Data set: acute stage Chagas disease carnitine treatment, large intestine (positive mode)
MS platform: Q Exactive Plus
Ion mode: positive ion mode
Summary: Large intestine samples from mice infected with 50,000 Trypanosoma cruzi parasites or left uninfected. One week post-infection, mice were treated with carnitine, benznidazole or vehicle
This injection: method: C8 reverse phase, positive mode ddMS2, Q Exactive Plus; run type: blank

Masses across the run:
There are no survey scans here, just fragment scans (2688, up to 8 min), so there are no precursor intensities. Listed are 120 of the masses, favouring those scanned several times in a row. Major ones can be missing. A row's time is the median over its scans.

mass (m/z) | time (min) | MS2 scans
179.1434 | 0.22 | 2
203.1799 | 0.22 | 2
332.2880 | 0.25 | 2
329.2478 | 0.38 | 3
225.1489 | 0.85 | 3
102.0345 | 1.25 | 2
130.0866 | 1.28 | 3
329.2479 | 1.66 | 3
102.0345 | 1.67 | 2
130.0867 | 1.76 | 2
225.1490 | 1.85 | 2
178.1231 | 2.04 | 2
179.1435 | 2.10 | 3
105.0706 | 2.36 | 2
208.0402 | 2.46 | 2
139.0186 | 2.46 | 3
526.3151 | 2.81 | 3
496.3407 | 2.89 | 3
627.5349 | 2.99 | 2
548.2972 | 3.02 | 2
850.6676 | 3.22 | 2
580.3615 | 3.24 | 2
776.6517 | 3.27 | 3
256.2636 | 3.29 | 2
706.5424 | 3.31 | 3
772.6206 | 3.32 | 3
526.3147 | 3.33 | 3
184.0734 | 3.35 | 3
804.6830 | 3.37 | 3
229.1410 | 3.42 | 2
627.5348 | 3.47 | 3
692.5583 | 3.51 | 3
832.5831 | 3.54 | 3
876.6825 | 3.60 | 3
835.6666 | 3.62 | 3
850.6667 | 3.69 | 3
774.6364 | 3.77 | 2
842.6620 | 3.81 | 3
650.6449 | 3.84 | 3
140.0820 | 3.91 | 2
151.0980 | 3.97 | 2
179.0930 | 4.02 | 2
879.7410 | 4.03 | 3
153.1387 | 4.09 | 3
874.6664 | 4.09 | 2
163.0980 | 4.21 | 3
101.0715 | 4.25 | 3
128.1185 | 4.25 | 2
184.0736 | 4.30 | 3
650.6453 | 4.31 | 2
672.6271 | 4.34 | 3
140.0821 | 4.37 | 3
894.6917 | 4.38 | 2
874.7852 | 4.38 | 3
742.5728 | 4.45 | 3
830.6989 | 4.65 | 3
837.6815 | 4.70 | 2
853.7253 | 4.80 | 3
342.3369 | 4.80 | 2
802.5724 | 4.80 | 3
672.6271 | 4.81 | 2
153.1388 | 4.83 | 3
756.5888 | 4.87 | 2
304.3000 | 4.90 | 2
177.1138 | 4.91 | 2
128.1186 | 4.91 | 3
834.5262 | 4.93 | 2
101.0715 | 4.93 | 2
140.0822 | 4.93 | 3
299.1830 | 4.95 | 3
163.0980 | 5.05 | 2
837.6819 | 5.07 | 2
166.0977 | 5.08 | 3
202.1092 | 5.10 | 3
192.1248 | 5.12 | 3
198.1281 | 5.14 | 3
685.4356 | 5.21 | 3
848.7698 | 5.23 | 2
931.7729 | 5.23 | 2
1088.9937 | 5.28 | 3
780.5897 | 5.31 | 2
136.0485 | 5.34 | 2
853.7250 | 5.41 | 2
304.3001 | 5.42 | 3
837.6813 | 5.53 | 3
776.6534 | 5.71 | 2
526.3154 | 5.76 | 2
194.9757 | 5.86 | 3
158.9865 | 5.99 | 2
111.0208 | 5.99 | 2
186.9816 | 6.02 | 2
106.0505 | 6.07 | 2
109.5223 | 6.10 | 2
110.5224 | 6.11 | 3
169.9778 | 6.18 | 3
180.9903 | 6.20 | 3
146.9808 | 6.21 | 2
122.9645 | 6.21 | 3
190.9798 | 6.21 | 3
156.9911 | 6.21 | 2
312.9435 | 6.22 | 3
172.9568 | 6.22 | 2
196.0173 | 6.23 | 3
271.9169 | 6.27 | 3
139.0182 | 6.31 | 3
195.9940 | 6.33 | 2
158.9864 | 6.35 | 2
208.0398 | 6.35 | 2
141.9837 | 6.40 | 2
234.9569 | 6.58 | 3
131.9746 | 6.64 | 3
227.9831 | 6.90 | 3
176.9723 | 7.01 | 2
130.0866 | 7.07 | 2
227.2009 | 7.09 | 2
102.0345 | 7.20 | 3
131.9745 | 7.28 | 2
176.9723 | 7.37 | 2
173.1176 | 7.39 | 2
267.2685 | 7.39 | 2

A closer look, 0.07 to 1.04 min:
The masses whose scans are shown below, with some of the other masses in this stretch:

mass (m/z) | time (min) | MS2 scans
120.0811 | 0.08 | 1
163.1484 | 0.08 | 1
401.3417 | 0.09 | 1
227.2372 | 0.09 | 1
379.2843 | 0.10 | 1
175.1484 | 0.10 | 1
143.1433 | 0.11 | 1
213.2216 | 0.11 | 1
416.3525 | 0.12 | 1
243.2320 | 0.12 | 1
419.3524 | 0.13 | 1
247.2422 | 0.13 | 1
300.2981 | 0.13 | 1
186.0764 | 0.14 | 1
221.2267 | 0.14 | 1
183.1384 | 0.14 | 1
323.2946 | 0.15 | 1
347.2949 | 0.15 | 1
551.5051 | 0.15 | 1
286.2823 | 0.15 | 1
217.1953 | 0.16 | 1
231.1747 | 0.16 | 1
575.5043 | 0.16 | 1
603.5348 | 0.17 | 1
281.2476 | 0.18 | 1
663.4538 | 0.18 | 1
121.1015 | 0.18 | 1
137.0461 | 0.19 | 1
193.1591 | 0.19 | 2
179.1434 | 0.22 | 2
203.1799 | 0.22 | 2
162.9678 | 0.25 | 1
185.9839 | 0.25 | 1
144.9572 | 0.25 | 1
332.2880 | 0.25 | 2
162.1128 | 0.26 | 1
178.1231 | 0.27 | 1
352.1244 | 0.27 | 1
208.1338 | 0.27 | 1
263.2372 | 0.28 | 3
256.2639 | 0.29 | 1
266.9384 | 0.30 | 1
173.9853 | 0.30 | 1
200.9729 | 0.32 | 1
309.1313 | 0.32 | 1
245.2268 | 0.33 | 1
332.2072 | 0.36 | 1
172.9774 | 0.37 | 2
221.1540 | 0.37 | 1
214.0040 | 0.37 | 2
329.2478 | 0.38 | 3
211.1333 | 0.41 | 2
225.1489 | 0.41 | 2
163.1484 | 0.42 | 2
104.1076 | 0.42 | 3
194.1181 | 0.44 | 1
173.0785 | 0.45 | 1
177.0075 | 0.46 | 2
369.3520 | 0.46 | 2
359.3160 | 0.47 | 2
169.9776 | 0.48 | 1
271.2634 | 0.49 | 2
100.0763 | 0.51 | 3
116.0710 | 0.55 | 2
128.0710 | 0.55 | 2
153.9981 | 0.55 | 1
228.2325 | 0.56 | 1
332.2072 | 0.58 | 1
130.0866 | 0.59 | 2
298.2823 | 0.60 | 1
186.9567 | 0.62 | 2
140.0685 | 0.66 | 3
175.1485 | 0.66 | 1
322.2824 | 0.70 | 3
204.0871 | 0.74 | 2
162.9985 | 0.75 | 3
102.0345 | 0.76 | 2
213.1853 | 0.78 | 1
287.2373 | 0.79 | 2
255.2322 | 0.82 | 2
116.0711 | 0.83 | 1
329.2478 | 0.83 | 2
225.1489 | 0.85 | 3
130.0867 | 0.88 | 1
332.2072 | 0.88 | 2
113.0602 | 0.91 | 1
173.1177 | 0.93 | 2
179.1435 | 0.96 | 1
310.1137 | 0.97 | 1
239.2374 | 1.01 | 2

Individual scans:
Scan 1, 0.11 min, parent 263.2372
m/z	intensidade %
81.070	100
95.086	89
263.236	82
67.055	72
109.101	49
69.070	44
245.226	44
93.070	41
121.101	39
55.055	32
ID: Composition C18H31O+; not identified further. (p = 1.00) Likely class: Fatty Acyls.

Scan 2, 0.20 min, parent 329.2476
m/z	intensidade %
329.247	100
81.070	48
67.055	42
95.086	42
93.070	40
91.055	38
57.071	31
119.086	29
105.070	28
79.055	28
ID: Composition C22H33O2+; not identified further. (p = 1.00)

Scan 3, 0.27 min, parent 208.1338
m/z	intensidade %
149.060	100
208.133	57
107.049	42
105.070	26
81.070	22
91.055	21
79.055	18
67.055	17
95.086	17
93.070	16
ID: Composition C12H18NO2+; not identified further. (p = 0.98)

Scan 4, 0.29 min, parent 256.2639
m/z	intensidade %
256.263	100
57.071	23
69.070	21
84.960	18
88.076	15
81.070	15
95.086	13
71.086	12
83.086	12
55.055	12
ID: Composition C16H34NO+; not identified further. (p = 0.98)

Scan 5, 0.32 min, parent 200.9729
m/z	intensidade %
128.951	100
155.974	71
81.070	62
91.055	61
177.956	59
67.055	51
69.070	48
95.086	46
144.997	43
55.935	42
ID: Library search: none. Formula: undetermined.

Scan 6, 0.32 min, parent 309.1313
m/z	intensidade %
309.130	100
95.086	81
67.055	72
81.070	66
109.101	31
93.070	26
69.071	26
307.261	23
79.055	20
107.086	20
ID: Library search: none. Formula: undetermined. Small ions: 109.101 C8H13+, 95.086 C7H11+, 93.070 C7H9+, 81.070 C6H9+, 67.055 C5H7+.

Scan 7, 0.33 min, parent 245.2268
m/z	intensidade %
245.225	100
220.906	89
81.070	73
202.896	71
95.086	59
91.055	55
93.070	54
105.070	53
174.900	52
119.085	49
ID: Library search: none. Formula: undetermined. Small ions: 105.070 C8H9+, 95.086 C7H11+, 93.070 C7H9+, 91.055 C7H7+, 81.070 C6H9+. Commonly read as 91.055 (benzyl or tropylium), though other structures fit.

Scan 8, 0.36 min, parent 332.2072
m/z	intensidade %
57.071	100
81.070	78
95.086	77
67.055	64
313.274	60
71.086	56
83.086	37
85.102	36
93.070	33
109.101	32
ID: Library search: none. Formula: undetermined. Small ions: 95.086 C7H11+, 83.086 C6H11+, 81.070 C6H9+, 71.086 C5H11+, 67.055 C5H7+.

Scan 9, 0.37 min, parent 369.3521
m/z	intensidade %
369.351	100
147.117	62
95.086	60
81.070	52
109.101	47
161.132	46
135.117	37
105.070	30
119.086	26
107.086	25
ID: Composition C27H45+; not identified further. (p = 1.00) Likely class: Steroids and steroid derivatives.

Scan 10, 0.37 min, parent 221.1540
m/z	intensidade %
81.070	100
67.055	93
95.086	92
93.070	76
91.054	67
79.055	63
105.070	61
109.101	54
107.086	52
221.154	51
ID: Composition C14H21O2+; not identified further. (p = 1.00)

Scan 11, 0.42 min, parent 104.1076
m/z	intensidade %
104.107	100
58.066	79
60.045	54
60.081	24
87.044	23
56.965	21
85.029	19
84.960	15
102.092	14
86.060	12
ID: Tentative composition C5H14NO+. (p = 0.83)

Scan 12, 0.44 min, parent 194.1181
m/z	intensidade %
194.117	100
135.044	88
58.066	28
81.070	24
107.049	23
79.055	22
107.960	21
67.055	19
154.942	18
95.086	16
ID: Composition C11H16NO2+; not identified further. (p = 0.98).
Chance of each structure for C11H16NO2 [M]+:
(4-carboxyphenyl)methyl-trimethylazanium, C[N+](C)(C)Cc1ccc(C(=O)O)cc1 (13%)
something else (87%)

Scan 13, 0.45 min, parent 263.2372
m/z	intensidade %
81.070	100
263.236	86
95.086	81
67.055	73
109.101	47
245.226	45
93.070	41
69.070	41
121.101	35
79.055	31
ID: Composition C18H31O+; not identified further. (p = 1.00)

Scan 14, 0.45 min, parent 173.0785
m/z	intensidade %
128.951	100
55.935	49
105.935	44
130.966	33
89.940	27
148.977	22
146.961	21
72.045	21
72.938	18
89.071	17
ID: Tentative composition C6H14NaO4+. This spectrum alone may not be enough to confirm it. Much of the strong signal is not assigned to this ion.

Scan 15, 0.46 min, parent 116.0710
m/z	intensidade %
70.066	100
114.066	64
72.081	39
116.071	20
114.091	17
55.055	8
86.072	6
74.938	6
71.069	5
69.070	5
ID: C5H10NO2+; most likely C5H9NO2 as [M+H]+. No structure assigned. (p = 0.95).
Chance of each structure for C5H9NO2 [M+H]+:
Proline, O=C(O)C1CCCN1 (33%)
2-imino-3-methylbutanoic acid, CC(C)C(=N)C(=O)O (4%)
2-(prop-1-enylamino)acetic acid, CC=CNCC(=O)O (3%)
something else (60%)

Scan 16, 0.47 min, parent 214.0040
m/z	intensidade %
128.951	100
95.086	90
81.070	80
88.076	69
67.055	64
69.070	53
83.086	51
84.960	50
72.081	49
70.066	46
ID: Reads as inorganic or metal-containing ion. This scan alone may not settle the call. (p = 0.78)

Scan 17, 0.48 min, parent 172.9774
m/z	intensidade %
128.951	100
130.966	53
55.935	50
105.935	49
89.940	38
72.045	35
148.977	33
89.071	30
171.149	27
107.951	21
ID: Reads as inorganic or metal-containing ion. (p = 0.80)

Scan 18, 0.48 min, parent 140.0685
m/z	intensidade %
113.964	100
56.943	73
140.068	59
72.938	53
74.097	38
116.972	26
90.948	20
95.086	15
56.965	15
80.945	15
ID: Reads as inorganic or metal-containing ion. This scan alone may not settle the call. (p = 0.78)

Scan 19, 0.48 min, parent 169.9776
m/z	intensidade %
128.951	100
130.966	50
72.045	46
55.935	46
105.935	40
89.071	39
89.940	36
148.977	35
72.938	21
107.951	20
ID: Reads as inorganic or metal-containing ion. (p = 0.80)

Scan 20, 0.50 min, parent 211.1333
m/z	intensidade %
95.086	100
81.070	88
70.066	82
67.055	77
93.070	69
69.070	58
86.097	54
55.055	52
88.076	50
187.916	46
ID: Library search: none. Formula: undetermined. Small ions: 95.086 C7H11+, 93.070 C7H9+, 81.070 C6H9+, 69.070 C5H9+, 67.055 C5H7+.

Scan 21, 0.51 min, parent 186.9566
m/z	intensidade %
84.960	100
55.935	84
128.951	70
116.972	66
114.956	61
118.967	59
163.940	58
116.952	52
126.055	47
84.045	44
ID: Reads as inorganic or metal-containing ion. (p = 0.80)

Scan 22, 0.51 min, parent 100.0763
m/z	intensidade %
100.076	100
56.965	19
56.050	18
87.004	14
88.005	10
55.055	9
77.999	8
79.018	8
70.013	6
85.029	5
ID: C5H10NO+; most likely C5H9NO as [M+H]+. No structure assigned.

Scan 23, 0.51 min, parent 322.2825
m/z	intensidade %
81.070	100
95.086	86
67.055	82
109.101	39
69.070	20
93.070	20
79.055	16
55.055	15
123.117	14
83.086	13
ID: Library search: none. Formula: undetermined. Small ions: 109.101 C8H13+, 95.086 C7H11+, 81.070 C6H9+, 69.070 C5H9+, 67.055 C5H7+.

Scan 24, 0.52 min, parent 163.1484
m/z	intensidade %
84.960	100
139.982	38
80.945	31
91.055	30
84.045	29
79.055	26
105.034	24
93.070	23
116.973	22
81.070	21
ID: Tentative composition C12H19+. Much of the strong signal is not assigned to this ion.

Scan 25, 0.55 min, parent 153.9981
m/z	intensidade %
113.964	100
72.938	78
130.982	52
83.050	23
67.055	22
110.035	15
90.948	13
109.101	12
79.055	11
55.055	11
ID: Reads as inorganic or metal-containing ion. This scan alone may not settle the call. (p = 0.78)

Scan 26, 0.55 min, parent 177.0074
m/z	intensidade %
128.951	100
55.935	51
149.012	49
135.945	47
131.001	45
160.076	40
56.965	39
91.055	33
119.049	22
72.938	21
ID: Reads as iron adduct ion (FeC2H9N4O2+). (p = 0.94)

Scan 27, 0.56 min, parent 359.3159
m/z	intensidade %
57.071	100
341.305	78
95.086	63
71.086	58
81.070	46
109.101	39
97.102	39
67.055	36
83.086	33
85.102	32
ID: C21H43O4+; most likely C21H42O4 as [M+H]+. No structure assigned. (p = 0.98) Likely class: Glycerolipids.

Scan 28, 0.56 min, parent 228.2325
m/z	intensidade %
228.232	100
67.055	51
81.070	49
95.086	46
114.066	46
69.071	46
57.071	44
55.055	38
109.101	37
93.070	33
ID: Tentative composition C14H30NO+. (p = 0.84).
Chance of each structure for C14H29NO [M+H]+:
Tetradecanamide, CCCCCCCCCCCCCC(N)=O (10%)
something else (90%)

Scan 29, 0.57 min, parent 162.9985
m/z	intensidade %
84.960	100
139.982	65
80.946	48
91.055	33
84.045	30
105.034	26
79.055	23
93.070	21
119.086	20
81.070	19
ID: Reads as inorganic or metal-containing ion. (p = 0.80)

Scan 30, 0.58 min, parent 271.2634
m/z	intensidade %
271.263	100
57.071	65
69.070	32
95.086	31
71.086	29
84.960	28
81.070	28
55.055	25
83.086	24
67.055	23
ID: C17H35O2+; most likely C17H34O2 as [M+H]+. No structure assigned. (p = 0.95) Likely class: Fatty Acyls.

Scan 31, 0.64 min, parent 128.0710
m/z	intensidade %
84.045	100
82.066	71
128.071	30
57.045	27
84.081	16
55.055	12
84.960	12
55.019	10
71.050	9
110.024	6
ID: Composition C6H10NO2+; not identified further. (p = 1.00)

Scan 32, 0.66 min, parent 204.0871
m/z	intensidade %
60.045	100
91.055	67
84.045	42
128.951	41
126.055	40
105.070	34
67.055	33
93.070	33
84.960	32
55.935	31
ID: Tentative composition C8H14NO5+. (p = 0.79)

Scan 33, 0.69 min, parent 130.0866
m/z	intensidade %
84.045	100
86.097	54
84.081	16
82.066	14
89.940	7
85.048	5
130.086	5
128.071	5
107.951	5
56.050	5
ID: Composition C6H12NO2+; not identified further. (p = 0.99)

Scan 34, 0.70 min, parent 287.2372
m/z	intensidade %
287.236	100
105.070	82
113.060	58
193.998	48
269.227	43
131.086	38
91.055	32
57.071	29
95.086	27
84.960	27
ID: Composition C20H31O+; not identified further. (p = 0.99)

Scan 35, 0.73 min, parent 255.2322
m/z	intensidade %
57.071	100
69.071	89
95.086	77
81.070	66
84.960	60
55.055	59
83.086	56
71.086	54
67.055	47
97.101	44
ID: Composition C16H31O2+; not identified further. (p = 1.00) Likely class: Fatty Acyls.

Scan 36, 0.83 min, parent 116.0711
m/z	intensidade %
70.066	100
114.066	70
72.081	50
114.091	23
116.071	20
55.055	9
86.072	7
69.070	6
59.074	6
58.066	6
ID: C5H10NO2+; most likely C5H9NO2 as [M+H]+. No structure assigned. (p = 0.95).
Chance of each structure for C5H9NO2 [M+H]+:
Proline, O=C(O)C1CCCN1 (33%)
2-imino-3-methylbutanoic acid, CC(C)C(=N)C(=O)O (4%)
2-(prop-1-enylamino)acetic acid, CC=CNCC(=O)O (3%)
something else (60%)

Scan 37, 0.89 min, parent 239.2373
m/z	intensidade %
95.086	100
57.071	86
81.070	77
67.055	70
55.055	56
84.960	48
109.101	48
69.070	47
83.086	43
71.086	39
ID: Composition C16H31O+; not identified further. (p = 0.99).
Chance of each structure:
hexadec-1-yn-3-ol, C#CC(O)CCCCCCCCCCCCC as [M+H]+ (8%)
Palmitic acid, CCCCCCCCCCCCCCCC(=O)O as [M+H-H2O]+ (6%)
something else (86%)

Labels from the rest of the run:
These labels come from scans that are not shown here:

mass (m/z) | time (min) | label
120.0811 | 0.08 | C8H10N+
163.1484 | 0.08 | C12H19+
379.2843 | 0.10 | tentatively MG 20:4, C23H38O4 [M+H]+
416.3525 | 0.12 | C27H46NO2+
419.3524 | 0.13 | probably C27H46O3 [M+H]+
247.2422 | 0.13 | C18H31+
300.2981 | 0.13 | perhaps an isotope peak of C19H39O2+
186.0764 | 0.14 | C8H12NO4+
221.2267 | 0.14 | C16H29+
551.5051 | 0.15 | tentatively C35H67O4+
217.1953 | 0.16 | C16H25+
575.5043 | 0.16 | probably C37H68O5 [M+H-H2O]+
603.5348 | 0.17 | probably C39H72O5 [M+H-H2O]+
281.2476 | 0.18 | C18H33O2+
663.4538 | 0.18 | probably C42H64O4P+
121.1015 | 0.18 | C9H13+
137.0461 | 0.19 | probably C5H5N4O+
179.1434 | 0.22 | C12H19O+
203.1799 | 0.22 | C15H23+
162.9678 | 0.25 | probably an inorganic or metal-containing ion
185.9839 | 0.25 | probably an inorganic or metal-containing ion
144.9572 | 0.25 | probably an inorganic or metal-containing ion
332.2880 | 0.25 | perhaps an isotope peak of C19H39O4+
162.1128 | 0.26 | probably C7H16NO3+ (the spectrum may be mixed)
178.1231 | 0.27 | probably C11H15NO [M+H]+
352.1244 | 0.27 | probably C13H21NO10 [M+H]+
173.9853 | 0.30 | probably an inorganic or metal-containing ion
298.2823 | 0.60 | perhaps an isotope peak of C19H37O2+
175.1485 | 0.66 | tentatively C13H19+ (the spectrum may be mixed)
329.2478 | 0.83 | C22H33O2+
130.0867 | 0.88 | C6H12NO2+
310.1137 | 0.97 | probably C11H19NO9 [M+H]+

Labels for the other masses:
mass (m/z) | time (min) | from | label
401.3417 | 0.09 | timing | probably [M+H-H2O]+ of the molecule that gives 419.3524 (C27H46O3)
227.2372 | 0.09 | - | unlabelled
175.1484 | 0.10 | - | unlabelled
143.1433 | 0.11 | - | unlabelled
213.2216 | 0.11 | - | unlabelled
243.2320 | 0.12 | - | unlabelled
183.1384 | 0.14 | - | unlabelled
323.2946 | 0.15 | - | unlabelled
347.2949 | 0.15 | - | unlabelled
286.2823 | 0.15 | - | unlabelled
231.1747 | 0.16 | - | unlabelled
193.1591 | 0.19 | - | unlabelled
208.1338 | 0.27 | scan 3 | C12H18NO2+
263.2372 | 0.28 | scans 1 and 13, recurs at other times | C18H31O+ (perhaps background, or a peak's tail)
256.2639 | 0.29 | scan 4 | C16H34NO+
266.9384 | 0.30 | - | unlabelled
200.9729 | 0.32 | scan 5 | unlabelled
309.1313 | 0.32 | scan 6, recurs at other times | unlabelled (perhaps background, or a peak's tail)
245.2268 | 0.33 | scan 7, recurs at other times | unlabelled (perhaps background, or a peak's tail)
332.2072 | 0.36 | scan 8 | unlabelled
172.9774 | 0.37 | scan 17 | probably an inorganic or metal-containing ion
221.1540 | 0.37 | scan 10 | C14H21O2+
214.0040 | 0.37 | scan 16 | probably an inorganic or metal-containing ion
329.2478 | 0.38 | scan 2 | C22H33O2+
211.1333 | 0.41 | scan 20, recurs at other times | unlabelled (perhaps background, or a peak's tail)
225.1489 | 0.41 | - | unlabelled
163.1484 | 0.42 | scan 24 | tentatively C12H19+ (the spectrum may be mixed)
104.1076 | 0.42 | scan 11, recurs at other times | tentatively C5H14NO+ (perhaps background, or a peak's tail)
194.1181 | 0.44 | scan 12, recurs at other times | C11H16NO2+ (perhaps background, or a peak's tail)
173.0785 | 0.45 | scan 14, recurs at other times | tentatively C6H14NaO4+ (the spectrum may be mixed) (perhaps background, or a peak's tail)
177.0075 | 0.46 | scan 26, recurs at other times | probably an iron adduct ion (perhaps background, or a peak's tail)
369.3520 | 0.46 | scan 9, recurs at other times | C27H45+ (perhaps background, or a peak's tail)
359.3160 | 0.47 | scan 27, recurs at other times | probably C21H42O4 [M+H]+ (perhaps background, or a peak's tail)
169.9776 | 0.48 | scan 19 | probably an inorganic or metal-containing ion
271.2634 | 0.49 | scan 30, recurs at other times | probably C17H34O2 [M+H]+ (perhaps background, or a peak's tail)
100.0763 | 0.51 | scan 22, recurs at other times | probably C5H9NO [M+H]+ (perhaps background, or a peak's tail)
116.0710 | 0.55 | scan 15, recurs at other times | probably C5H9NO2 [M+H]+ (perhaps background, or a peak's tail)
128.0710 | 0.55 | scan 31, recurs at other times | C6H10NO2+ (perhaps background, or a peak's tail)
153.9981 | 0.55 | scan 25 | probably an inorganic or metal-containing ion
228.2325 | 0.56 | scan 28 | tentatively C14H30NO+
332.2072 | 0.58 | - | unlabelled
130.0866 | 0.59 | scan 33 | C6H12NO2+
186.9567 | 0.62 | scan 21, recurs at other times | probably an inorganic or metal-containing ion (perhaps background, or a peak's tail)
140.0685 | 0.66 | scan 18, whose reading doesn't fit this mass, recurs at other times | unlabelled (perhaps background, or a peak's tail)
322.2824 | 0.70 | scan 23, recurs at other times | unlabelled (perhaps background, or a peak's tail)
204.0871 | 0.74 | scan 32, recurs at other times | tentatively C8H14NO5+ (perhaps background, or a peak's tail)
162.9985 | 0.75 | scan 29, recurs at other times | probably an inorganic or metal-containing ion (perhaps background, or a peak's tail)
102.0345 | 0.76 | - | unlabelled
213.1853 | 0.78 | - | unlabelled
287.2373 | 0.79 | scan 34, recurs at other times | C20H31O+ (perhaps background, or a peak's tail)
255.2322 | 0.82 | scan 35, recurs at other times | C16H31O2+ (perhaps background, or a peak's tail)
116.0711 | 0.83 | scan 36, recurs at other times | probably C5H9NO2 [M+H]+ (perhaps background, or a peak's tail)
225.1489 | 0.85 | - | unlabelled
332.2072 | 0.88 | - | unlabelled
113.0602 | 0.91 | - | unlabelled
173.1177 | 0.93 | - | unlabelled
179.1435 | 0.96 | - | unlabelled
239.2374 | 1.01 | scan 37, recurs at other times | C16H31O+ (perhaps background, or a peak's tail)

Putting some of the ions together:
- At 0.13 min, 2 masses probably come from one molecule, C27H46O3: 419.3524 [M+H]+ and 401.3417 [M+H-H2O]+.